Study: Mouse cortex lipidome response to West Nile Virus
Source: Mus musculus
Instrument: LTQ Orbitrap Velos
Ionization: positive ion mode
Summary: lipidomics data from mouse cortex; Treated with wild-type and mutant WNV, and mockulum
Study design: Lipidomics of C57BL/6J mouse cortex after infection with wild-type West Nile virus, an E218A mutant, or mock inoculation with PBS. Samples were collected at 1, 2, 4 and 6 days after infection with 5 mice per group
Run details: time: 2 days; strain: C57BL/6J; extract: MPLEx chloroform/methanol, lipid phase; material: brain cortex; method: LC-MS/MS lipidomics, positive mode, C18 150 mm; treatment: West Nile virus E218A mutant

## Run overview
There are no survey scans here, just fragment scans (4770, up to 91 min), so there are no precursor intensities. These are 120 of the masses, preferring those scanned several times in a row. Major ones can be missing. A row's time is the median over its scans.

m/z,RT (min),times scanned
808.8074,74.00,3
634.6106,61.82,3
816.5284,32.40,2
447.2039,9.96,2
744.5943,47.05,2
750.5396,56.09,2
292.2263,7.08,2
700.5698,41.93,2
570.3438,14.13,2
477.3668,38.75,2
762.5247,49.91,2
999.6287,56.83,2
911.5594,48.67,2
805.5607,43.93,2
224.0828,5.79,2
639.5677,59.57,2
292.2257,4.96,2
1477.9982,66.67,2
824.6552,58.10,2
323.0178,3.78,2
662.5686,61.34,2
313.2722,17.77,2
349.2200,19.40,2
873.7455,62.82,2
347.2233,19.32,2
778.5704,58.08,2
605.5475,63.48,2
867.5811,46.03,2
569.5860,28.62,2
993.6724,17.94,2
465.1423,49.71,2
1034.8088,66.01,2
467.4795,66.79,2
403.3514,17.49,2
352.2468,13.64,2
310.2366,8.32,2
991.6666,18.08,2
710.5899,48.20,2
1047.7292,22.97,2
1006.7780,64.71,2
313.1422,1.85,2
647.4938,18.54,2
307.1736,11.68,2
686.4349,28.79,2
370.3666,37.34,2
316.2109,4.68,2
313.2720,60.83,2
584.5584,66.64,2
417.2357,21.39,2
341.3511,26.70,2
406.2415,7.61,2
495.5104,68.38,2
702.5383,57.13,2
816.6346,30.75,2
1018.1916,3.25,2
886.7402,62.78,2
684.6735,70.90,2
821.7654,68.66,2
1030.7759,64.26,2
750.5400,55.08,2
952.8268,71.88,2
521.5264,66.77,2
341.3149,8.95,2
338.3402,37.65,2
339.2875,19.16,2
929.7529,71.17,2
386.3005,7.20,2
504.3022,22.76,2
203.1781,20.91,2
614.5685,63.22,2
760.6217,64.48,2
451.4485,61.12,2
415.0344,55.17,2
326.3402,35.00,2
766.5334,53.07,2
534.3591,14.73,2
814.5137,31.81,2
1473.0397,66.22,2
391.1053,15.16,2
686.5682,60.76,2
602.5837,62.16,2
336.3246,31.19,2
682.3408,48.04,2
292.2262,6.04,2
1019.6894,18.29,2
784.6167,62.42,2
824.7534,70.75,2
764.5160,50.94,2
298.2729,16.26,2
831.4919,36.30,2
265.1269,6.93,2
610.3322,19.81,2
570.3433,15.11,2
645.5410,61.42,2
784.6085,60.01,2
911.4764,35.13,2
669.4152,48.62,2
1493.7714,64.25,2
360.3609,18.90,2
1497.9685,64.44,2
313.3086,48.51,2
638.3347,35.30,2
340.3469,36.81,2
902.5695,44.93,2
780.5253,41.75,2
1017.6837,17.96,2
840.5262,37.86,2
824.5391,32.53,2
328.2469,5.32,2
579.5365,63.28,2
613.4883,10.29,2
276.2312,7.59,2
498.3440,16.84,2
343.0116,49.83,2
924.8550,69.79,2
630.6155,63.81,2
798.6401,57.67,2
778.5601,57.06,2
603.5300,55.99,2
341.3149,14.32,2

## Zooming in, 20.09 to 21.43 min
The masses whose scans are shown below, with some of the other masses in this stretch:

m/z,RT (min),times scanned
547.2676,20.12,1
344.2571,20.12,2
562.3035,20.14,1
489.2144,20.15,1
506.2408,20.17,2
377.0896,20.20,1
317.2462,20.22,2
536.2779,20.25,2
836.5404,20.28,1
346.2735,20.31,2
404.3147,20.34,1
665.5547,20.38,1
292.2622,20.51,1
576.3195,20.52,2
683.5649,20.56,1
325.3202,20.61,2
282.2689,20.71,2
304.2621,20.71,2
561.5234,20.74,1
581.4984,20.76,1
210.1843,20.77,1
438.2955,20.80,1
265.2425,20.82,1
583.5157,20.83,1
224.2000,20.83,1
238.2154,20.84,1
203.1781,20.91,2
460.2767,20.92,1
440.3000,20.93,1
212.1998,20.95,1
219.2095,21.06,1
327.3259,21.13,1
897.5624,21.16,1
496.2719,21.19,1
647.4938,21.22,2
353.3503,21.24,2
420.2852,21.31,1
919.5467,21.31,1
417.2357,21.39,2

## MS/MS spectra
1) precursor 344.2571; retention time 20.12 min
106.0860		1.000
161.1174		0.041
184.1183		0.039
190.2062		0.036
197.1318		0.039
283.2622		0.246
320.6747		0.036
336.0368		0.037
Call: Small ions: 106.0860 C4H12NO2+. Tentative formulas, best first: C22H34NO2+ 0.39.

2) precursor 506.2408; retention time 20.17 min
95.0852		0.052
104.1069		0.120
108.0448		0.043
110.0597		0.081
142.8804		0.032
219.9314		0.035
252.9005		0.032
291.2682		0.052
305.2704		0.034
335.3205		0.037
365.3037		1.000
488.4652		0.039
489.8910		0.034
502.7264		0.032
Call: Small ions: 110.0597 C6H8NO+, 104.1069 C5H14NO+, 95.0852 C7H11+.

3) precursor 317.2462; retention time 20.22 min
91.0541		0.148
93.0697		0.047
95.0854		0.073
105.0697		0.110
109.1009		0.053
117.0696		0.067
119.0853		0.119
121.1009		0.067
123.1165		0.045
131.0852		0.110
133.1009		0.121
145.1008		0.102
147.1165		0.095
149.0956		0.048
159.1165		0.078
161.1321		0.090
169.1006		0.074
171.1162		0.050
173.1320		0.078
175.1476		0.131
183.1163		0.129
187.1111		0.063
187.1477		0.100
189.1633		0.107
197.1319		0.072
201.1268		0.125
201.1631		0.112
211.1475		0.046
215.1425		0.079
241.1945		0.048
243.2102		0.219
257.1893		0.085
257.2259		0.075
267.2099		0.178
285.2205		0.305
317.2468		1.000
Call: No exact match. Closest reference: FA 20:4;O ([M+H-H2O]+ 303.2319), shifted by +14.0157 (+CH2). (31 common, 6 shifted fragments) That gives C21H33O2+. Reads as one more CH2 (methylated form or homolog). The scaffold is a hypothesis.
Annotated peaks: 91.0541 = C7H7+; 93.0697 = C7H9+; 95.0854 = C7H11+; 105.0697 = C8H9+; 109.1009 = C8H13+; 117.0696 = C9H9+; 119.0853 = C9H11+; 121.1009 = C9H13+; 123.1165 = C9H15+; 131.0852 = C10H11+; 133.1009 = C10H13+; 145.1008 = C11H13+; 147.1165 = C11H15+; 149.0956 = C10H13O+; 159.1165 = C12H15+; 161.1321 = C12H17+; 169.1006 = C13H13+; 171.1162 = C13H15+; 173.1320 = C13H17+; 175.1476 = C13H19+; 187.1111 = C13H15O+; 187.1477 = C14H19+; 189.1633 = C14H21+; 201.1268 = C14H17O+; 201.1631 = C15H21+; 215.1425 = C15H19O+; 241.1945 = C18H25+ (loss of C3H8O2); 243.2102 = C18H27+ (loss of C3H6O2); 257.1893 = C18H25O+ (loss of C3H8O); 257.2259 = C19H29+ (loss of C2H4O2); 267.2099 = C20H27+; 285.2205 = C20H29O+ (loss of CH4O); 317.2468 = C21H33O2+ (precursor)

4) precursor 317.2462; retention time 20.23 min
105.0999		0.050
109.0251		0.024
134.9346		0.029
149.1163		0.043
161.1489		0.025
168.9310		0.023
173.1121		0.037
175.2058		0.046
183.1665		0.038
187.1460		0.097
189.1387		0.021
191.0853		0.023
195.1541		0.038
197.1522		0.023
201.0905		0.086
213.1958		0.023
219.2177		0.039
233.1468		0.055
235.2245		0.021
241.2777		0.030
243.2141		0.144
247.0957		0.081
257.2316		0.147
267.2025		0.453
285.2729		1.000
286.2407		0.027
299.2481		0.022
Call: Composition C21H33O2+; not identified further. A better scan would help confirm this. Much of the strong signal is not assigned to this ion.

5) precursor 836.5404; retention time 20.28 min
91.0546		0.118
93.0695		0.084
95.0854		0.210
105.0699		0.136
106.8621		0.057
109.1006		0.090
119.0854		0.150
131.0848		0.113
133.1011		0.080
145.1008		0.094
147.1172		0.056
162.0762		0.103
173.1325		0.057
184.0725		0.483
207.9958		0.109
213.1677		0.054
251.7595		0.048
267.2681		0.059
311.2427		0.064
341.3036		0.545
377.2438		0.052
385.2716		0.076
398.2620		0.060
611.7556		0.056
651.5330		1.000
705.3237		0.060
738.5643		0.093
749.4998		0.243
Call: [M+H]+ of PS 40:6, C46H78NO10P (rule-based lipid annotation).
Annotated peaks: 91.0546 = C7H7+; 93.0695 = C7H9+; 95.0854 = C7H11+; 105.0699 = C8H9+; 109.1006 = C8H13+; 119.0854 = C9H11+; 131.0848 = C10H11+; 133.1011 = C10H13+; 145.1008 = C11H13+; 147.1172 = C11H15+; 162.0762 = C6H12NO4+; 173.1325 = C13H17+; 267.2681 = C18H35O+; 341.3036 = C21H41O3+; 377.2438 = C19H38O5P+; 738.5643 = C46H76NO6+ (loss of H3PO4)

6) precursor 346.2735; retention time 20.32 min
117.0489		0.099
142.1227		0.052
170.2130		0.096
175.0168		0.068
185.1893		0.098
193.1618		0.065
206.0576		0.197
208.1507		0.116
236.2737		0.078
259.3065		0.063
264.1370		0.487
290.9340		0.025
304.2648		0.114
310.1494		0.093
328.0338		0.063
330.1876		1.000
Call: Tentative composition C22H36NO2+. A better scan would help confirm this. Much of the strong signal is not assigned to this ion.

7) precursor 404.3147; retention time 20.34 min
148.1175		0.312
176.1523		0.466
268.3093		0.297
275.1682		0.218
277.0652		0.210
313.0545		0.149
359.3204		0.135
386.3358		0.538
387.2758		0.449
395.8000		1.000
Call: Tentative composition C25H42NO3+.

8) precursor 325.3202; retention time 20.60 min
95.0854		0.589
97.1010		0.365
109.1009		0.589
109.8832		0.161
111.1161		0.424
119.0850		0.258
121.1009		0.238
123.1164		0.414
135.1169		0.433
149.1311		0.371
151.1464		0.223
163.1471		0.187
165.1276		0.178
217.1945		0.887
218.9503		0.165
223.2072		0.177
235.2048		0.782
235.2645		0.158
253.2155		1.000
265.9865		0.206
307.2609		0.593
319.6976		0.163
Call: Small ions: 123.1164 C9H15+, 121.1009 C9H13+, 119.0850 C9H11+, 111.1161 C8H15+, 109.1009 C8H13+, 97.1010 C7H13+, 95.0854 C7H11+.

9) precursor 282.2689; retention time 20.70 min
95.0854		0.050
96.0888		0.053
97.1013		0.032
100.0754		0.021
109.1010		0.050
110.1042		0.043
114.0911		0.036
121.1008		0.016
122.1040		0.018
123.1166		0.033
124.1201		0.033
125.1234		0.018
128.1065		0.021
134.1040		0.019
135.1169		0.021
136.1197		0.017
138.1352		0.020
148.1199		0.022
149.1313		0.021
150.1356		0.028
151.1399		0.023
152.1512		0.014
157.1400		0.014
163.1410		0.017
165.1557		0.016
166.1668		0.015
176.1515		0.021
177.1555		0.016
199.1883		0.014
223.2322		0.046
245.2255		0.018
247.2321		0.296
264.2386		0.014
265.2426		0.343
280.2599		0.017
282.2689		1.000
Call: Neutral losses: NH3 to 265.2426, H2O + NH3 to 247.2321.

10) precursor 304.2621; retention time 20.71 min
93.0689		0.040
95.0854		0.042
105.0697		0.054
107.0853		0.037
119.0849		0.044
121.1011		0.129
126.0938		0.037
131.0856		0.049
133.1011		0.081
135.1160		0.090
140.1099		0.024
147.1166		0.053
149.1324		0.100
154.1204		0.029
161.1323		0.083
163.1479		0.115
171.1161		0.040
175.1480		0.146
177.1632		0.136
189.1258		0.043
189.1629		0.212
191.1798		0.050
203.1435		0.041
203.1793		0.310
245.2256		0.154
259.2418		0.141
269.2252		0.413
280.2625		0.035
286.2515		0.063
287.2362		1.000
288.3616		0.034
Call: Composition C20H34NO+; not identified further. Estimated probability 1.00. Class: Fatty Acyls.
Annotated peaks: 93.0689 = C7H9+; 95.0854 = C7H11+; 105.0697 = C8H9+; 119.0849 = C9H11+; 121.1011 = C9H13+; 131.0856 = C10H11+; 133.1011 = C10H13+; 135.1160 = C10H15+; 147.1166 = C11H15+; 149.1324 = C11H17+; 161.1323 = C12H17+; 163.1479 = C12H19+; 175.1480 = C13H19+; 177.1632 = C13H21+; 189.1629 = C14H21+; 191.1798 = C14H23+; 203.1435 = C14H19O+; 203.1793 = C15H23+; 245.2256 = C18H29+ (loss of C2H5NO); 259.2418 = C19H31+ (loss of CH3NO); 269.2252 = C20H29+ (loss of H2O + NH3); 286.2515 = C20H32N+ (loss of H2O); 287.2362 = C20H31O+ (loss of NH3)

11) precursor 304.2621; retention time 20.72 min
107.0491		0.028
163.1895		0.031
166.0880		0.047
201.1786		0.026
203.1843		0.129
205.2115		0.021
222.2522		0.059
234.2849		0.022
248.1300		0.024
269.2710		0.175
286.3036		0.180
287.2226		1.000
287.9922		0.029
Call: Tentative composition C20H34NO+.

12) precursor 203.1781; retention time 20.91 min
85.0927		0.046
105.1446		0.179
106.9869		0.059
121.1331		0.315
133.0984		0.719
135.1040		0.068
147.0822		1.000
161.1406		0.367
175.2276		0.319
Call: Composition C15H23+; not identified further. A better scan would help confirm this. Much of the strong signal is not assigned to this ion.

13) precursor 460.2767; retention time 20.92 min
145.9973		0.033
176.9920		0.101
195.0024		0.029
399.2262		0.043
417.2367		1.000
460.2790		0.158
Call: Probably LPE O-16:1, C21H44NO6P, as [M+Na]+. Estimated probability 0.73.
Annotated peaks: 176.9920 = C3H7NaO5P+; 399.2262 = C19H37NaO5P+ (loss of C2H7NO); 417.2367 = C19H39NaO6P+ (loss of C2H5N); 460.2790 = C21H44NNaO6P+ (precursor)

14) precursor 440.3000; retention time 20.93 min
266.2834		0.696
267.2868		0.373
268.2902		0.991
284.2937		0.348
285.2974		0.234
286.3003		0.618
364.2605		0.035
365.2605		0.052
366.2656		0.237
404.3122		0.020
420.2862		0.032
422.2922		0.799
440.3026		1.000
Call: Tentative composition C21H45NO6P+. The selected precursor is its M+2 isotope peak.

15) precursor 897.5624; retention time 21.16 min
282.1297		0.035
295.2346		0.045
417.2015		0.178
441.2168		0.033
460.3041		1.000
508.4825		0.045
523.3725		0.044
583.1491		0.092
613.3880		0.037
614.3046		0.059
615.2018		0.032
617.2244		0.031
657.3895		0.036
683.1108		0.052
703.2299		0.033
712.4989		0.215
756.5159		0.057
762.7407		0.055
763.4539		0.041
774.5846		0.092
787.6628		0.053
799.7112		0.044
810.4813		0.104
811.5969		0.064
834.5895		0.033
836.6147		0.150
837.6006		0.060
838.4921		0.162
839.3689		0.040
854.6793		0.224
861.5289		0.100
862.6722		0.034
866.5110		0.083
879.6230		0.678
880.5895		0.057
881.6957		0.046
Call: Tentative composition C42H88N2NaO12P2+. This ion alone may not settle the call.

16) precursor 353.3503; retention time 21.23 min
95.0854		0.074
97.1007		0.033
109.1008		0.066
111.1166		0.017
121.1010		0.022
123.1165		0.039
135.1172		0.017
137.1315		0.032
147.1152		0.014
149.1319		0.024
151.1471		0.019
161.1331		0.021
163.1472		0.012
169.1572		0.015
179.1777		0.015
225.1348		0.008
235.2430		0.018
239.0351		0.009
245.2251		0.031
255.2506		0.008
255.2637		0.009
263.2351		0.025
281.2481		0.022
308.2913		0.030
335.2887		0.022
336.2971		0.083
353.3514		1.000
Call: Small ions: 151.1471 C11H19+, 149.1319 C11H17+, 137.1315 C10H17+, 135.1172 C10H15+, 123.1165 C9H15+, 121.1010 C9H13+, 111.1166 C8H15+, 109.1008 C8H13+, 97.1007 C7H13+, 95.0854 C7H11+.

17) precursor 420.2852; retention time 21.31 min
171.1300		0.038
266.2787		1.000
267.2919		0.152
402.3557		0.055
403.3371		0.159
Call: Tentative composition C21H43NO5P+. This ion alone may not settle the call. Much of the strong signal is not assigned to this ion.

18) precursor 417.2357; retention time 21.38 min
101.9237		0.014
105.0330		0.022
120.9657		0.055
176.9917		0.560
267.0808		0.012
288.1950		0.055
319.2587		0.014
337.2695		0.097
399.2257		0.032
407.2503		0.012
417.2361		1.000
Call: C19H39NaO6P+; most likely C19H39O6P as [M+Na]+. No structure assigned. Estimated probability 0.91.
Possible structures for C19H39O6P [M+Na]+ (probability): (2-pentadecyl-1,3-dioxolan-4-yl)methyl dihydrogen phosphate, CCCCCCCCCCCCCCCC1OCC(COP(=O)(O)O)O1, p=45%; not listed, p=55%
Annotated peaks: 176.9917 = C3H7NaO5P+; 337.2695 = C19H38NaO3+ (loss of HPO3); 399.2257 = C19H37NaO5P+ (loss of H2O); 417.2361 = C19H39NaO6P+ (precursor)

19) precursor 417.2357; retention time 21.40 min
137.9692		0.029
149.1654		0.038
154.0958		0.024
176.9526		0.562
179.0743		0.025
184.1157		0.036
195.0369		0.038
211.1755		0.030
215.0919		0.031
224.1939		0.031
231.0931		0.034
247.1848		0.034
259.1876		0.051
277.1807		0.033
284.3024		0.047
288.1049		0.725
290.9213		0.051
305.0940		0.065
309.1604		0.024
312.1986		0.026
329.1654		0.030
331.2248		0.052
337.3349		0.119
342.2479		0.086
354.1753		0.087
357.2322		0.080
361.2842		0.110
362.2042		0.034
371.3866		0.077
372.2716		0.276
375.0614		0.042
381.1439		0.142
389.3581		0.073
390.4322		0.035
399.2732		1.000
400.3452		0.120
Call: Composition C19H39NaO6P+; not identified further. A better scan would help confirm this. Much of the strong signal is not assigned to this ion.

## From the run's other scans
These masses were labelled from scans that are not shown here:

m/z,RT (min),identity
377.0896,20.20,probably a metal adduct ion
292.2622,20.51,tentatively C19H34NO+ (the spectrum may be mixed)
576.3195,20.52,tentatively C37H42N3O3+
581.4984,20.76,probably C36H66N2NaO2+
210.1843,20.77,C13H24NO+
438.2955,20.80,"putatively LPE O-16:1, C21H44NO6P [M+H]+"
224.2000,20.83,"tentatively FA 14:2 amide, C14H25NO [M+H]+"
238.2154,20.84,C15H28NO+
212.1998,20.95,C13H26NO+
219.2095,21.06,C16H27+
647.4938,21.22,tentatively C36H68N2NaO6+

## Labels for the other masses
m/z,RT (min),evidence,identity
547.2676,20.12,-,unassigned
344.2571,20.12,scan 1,unassigned
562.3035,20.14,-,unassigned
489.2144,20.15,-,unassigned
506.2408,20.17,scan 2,unassigned
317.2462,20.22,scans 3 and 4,C21H33O2+
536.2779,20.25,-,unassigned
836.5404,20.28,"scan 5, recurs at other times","PS 40:6, C46H78NO10P [M+H]+ (perhaps background, or a peak's tail)"
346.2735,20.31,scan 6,tentatively C22H36NO2+ (the spectrum may be mixed)
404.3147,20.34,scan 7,tentatively C25H42NO3+
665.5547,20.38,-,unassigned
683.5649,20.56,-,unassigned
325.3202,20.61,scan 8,unassigned
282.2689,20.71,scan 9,unassigned
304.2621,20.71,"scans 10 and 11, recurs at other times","C20H34NO+ (perhaps background, or a peak's tail)"
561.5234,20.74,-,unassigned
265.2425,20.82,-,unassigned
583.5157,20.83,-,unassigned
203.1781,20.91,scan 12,probably C15H23+ (the spectrum may be mixed)
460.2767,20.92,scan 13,"likely LPE O-16:1, C21H44NO6P [M+Na]+"
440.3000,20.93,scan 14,perhaps an isotope peak of C21H45NO6P+
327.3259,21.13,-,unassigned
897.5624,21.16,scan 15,tentatively C42H88N2NaO12P2+
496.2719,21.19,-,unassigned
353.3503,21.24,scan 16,unassigned
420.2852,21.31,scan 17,tentatively C21H43NO5P+ (the spectrum may be mixed)
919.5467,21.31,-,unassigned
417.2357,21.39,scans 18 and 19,probably C19H39O6P [M+Na]+